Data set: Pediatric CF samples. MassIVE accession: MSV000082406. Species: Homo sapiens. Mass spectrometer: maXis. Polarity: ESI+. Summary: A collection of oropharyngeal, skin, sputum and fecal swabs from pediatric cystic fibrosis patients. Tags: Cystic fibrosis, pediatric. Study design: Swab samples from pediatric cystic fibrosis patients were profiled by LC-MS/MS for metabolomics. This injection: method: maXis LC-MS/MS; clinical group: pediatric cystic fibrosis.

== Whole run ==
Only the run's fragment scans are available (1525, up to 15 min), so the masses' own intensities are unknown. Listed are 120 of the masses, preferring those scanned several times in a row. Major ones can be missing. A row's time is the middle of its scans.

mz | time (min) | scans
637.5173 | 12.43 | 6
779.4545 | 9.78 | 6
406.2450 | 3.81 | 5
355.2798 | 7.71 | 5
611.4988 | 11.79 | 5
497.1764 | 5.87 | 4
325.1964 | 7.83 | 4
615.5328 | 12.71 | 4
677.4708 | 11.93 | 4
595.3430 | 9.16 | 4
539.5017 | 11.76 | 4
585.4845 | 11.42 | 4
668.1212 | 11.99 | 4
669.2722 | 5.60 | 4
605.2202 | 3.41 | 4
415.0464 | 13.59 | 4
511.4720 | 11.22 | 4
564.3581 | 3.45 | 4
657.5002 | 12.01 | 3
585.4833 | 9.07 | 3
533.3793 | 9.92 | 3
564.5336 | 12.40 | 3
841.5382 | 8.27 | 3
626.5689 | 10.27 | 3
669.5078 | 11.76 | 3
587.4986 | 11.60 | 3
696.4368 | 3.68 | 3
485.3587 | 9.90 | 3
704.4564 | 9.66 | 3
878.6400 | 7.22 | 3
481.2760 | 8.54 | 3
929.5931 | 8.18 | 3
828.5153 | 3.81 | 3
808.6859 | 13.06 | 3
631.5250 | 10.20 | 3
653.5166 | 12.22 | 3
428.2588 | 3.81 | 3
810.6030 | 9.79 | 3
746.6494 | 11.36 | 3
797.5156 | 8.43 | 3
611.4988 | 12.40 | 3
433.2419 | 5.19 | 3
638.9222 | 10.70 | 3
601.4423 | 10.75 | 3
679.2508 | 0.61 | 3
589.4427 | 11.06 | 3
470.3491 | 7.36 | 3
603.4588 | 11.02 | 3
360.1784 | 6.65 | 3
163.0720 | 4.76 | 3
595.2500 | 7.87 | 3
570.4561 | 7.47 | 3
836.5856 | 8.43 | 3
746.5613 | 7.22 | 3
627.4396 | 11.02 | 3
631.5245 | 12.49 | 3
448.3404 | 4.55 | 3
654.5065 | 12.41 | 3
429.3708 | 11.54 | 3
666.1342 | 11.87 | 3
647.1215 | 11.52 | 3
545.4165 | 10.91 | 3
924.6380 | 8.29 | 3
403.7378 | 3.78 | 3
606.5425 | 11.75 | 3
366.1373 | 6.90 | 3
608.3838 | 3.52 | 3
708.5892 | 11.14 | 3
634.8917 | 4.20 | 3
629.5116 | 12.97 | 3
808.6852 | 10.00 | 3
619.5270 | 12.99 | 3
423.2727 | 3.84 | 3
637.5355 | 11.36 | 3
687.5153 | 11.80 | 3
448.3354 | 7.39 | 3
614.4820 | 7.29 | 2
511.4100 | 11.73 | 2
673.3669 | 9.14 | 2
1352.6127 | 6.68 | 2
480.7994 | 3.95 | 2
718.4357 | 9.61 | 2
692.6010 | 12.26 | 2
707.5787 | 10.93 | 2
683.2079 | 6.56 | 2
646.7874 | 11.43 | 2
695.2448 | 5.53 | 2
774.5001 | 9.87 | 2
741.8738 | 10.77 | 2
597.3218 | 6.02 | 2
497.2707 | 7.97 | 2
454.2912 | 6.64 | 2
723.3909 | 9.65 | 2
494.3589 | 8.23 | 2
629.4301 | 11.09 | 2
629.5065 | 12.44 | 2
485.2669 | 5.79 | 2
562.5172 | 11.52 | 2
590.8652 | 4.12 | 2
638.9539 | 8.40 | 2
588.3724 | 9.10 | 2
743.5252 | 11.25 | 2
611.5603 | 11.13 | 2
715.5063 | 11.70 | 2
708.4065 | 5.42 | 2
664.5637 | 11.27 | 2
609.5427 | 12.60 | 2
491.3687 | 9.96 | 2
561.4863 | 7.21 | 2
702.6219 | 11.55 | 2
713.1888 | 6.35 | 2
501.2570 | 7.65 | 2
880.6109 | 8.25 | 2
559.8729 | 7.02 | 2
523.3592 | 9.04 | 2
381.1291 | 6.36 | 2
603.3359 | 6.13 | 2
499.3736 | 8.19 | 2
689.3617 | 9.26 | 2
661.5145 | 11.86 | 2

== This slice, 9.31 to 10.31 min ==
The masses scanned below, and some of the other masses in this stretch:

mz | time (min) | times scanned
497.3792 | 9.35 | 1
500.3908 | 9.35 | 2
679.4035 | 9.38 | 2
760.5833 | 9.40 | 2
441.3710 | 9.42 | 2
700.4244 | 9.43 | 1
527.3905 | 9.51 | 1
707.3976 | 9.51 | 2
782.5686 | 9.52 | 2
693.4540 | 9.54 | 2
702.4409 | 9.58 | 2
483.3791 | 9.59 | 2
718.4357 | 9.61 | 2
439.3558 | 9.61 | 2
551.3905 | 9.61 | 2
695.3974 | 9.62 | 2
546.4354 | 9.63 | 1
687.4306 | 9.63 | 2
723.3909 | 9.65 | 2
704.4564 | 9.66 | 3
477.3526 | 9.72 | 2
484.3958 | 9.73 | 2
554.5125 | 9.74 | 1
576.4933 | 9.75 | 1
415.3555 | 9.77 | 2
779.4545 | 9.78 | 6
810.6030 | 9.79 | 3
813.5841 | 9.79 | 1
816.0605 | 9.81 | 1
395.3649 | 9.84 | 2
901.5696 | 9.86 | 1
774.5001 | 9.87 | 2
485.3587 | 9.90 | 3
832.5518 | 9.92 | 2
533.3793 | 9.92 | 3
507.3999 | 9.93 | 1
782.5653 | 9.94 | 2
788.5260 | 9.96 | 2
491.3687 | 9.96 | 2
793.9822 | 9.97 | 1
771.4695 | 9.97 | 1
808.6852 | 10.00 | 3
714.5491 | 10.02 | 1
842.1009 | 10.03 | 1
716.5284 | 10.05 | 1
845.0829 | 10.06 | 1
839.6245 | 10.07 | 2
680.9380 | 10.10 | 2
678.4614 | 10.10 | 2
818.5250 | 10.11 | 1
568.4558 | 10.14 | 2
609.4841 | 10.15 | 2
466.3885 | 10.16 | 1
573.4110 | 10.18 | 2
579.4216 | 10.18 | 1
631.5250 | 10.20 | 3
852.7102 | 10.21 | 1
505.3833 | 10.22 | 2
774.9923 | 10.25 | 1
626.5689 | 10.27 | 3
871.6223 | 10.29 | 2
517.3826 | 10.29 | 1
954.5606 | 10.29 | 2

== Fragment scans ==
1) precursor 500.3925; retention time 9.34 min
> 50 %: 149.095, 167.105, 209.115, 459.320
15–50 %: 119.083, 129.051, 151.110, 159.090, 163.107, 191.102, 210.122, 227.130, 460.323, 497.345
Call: Composition C28H54NO6+; not identified further. This scan alone may not settle the call.

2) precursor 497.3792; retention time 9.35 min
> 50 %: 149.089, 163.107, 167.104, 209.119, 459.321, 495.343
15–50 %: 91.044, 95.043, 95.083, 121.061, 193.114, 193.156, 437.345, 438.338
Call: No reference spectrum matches. No formula scored well. By mass alone: 163.107 C6H15N2O3+.

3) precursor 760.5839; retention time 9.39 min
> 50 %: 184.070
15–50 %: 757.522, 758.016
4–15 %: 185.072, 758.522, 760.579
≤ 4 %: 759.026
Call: Composition C42H83NO8P+; not identified further.

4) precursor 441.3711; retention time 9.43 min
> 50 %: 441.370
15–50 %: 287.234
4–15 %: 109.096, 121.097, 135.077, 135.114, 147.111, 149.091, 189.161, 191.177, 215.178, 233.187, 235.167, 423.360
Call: Composition C30H49O2+; not identified further.

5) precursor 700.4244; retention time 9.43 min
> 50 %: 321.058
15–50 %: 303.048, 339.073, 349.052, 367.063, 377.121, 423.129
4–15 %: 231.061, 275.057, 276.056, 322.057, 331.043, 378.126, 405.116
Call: Best ion formula, uncertain: C36H62NO12+.
Fragment ions:
- 275.057 C17H9NO3+•
- 303.048 C15H11O7+
- 321.058 C15H13O8+
- 331.043 C16H11O8+
- 339.073 C18H13NO6+•
- 367.063 C16H15O10+
- 377.121 C19H21O8+

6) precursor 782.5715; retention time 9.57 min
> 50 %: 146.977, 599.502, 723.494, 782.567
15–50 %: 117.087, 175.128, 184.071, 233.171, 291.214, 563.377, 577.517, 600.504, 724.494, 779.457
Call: Best ion formula, uncertain: C44H81NO8P+. This scan alone may not settle the call.

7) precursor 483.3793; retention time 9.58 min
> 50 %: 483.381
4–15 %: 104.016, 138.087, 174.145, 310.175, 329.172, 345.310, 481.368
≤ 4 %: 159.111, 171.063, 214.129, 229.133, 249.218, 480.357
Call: Best ion formula, uncertain: C30H52NaO3+. This scan alone may not settle the call.

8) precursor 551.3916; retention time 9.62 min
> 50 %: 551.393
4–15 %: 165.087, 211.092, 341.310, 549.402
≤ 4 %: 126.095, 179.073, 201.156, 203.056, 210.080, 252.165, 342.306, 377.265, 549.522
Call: Best ion formula, uncertain: C30H56NaO7+. This ion alone may not settle the call.

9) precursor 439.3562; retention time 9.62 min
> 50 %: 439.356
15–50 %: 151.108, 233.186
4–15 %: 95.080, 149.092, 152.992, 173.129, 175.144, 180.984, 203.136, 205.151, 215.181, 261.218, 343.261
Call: Best ion formula, uncertain: C30H47O2+.

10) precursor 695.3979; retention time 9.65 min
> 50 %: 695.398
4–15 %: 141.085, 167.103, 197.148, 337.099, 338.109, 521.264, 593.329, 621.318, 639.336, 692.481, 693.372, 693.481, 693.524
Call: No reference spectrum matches. No formula scored well. Precursor loses C4H8 to 639.336.

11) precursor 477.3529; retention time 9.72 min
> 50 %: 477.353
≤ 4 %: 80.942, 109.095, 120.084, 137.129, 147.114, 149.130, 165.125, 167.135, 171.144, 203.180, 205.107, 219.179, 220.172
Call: Best ion formula, uncertain: C29H49O5+. This scan alone may not settle the call.

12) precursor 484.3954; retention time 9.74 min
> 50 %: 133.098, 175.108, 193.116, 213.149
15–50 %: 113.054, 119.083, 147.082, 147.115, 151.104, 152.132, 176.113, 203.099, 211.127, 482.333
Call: Best ion formula, uncertain: C28H54NO5+. This scan alone may not settle the call.

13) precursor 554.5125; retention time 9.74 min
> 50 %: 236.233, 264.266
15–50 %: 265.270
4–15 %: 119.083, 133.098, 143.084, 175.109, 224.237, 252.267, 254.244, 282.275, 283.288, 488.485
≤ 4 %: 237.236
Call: Composition C34H68NO4+; not identified further. Some main peaks are unassigned, so the spectrum may be mixed.

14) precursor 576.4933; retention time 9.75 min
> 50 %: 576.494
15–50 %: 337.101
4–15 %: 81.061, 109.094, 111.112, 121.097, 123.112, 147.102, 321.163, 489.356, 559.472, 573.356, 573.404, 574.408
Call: Composition C34H67NNaO4+; not identified further. This ion alone may not settle the call.

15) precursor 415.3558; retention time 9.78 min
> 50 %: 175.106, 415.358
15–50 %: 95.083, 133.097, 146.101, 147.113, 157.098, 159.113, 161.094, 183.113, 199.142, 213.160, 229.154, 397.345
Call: Composition C28H47O2+; not identified further. Some main peaks are unassigned, so the spectrum may be mixed.

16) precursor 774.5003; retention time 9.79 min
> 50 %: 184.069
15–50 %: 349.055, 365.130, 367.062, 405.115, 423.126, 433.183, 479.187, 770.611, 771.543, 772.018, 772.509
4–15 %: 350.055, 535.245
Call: Best ion formula, uncertain: C44H73NO8P+. This scan alone may not settle the call.

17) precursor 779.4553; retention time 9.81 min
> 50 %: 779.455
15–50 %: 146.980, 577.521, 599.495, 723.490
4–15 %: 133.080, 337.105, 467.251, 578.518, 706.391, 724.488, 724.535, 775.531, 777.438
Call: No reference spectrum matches. No formula scored well.

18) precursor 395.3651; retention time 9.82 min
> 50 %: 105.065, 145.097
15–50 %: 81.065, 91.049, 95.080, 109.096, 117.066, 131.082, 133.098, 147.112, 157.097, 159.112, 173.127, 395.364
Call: Best ion formula, uncertain: C29H47+. This scan alone may not settle the call. Some main peaks are unassigned, so the spectrum may be mixed.

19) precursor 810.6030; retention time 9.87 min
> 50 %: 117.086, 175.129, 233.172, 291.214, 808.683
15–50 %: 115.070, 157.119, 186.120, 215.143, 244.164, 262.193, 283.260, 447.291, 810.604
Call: Best ion formula, uncertain: C46H85NO8P+. This scan alone may not settle the call.

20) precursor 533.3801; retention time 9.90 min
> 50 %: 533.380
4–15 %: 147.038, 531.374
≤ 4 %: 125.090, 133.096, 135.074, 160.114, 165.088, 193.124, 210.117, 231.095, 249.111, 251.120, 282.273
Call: Best ion formula, uncertain: C30H54NaO6+. This ion alone may not settle the call.

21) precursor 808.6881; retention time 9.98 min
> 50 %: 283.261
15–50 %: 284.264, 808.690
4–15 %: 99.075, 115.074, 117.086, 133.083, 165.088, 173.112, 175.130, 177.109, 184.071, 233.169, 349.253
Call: Best ion formula, uncertain: C45H94NO10+. This scan alone may not settle the call.

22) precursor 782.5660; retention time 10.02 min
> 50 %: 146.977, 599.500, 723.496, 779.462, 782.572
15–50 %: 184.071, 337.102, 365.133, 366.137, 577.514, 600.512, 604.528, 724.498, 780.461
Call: Probably PC 36:4, C44H80NO8P, as [M+H]+.

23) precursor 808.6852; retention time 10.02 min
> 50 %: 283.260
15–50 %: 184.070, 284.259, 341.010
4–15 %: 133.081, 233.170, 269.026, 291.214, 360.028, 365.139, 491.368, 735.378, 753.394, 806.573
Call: Best ion formula, uncertain: C45H94NO10+. This scan alone may not settle the call.

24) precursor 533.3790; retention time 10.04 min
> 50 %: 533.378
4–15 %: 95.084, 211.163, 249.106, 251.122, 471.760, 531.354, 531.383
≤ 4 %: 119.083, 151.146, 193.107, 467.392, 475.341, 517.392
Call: Best ion formula, uncertain: C30H54NaO6+. This ion alone may not settle the call.

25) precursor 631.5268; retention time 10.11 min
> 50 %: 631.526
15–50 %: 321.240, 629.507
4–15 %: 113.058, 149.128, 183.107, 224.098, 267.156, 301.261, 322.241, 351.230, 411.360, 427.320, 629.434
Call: Best ion formula, uncertain: C38H72NaO5+. This scan alone may not settle the call.

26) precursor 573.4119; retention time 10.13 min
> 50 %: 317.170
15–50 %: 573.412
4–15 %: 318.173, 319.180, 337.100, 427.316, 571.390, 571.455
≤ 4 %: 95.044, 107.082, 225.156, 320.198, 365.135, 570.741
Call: Ion C33H58NaO6+, likely [M+Na]+ of C33H58O6; structure open.
Fragment ions:
- 317.170 C17H26NaO4+
- 427.316 C26H44NaO3+ loss of C7H14O3
- 573.412 C33H58NaO6+ precursor

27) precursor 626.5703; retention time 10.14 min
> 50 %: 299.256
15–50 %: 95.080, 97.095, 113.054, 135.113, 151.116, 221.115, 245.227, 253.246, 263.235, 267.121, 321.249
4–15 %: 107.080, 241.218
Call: Ion C38H76NO5+, likely [M+NH4]+ of C38H72O5; structure open.

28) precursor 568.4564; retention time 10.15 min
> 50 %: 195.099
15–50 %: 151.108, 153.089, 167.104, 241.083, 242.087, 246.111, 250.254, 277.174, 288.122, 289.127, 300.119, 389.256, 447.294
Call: Comes out with scan 26, and together they fit one molecule, C33H58O6, as [M+Na]+ there and [M+NH4]+ here. The ion is then C33H62NO6+.

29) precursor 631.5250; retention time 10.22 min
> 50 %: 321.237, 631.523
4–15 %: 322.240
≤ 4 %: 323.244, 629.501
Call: Comes out with scan 27, and together they fit one molecule, C38H72O5, as [M+NH4]+ there and [M+Na]+ here. So this ion is probably C38H72NaO5+.

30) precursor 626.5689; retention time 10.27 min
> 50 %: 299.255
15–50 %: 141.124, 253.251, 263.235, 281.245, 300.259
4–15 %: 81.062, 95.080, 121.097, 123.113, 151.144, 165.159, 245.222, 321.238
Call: Composition C38H76NO5+; not identified further.

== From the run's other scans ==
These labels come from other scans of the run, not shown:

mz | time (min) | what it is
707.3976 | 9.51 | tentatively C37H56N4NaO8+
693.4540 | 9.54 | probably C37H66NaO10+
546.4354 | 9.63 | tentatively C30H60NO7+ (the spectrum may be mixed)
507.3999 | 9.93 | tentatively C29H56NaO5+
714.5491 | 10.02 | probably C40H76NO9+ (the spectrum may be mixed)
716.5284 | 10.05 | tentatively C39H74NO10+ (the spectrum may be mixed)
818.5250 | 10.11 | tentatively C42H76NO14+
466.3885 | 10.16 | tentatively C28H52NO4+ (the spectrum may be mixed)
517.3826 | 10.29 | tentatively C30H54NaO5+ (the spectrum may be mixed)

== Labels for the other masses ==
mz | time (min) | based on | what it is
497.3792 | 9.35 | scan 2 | unassigned
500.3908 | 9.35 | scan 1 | probably C28H54NO6+
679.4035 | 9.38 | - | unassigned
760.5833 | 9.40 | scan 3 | probably C42H83NO8P+
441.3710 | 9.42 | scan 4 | probably C30H49O2+
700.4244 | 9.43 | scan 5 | tentatively C36H62NO12+
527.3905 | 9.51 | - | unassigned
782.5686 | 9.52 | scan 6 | tentatively C44H81NO8P+
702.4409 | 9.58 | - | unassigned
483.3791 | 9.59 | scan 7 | tentatively C30H52NaO3+
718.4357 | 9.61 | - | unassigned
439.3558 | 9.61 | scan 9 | tentatively C30H47O2+
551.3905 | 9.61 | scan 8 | tentatively C30H56NaO7+
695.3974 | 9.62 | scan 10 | unassigned
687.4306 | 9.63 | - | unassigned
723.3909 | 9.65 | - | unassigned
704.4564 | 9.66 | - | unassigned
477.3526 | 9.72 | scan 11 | tentatively C29H49O5+
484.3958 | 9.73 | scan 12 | tentatively C28H54NO5+
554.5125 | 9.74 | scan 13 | probably C34H68NO4+ (the spectrum may be mixed)
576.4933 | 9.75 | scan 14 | probably C34H67NNaO4+
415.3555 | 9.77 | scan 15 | probably C28H47O2+ (the spectrum may be mixed)
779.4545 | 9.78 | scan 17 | unassigned
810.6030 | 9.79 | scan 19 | tentatively C46H85NO8P+
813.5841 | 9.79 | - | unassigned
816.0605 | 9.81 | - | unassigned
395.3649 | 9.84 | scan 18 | tentatively C29H47+ (the spectrum may be mixed)
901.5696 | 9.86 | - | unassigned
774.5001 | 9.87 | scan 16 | tentatively C44H73NO8P+
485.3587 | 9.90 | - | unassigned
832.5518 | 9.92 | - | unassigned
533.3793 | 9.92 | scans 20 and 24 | tentatively C30H54NaO6+
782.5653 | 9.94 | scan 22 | likely PC 36:4, C44H80NO8P [M+H]+
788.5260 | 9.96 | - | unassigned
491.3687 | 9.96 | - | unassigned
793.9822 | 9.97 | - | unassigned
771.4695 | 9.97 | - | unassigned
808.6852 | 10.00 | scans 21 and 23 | tentatively C45H94NO10+
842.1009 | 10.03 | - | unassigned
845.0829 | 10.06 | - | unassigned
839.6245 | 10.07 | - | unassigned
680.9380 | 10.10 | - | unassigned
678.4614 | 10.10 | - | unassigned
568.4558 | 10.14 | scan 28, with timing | probably [M+NH4]+ of the molecule that gives 573.4110 (C33H58O6)
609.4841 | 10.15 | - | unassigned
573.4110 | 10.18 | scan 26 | probably C33H58O6 [M+Na]+
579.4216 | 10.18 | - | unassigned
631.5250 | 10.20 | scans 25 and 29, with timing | probably [M+Na]+ of the molecule that gives 626.5689 (C38H72O5)
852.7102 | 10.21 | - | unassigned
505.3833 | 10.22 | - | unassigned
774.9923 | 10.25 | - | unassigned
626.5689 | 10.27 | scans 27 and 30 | probably C38H72O5 [M+NH4]+
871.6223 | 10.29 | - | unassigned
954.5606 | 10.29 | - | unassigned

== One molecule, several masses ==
- At 10.18 min, 2 masses probably come from one molecule, C33H58O6: 573.4110 [M+Na]+ and 568.4558 [M+NH4]+.
- At 10.27 min, 2 masses probably come from one molecule, C38H72O5: 626.5689 [M+NH4]+ and 631.5250 [M+Na]+.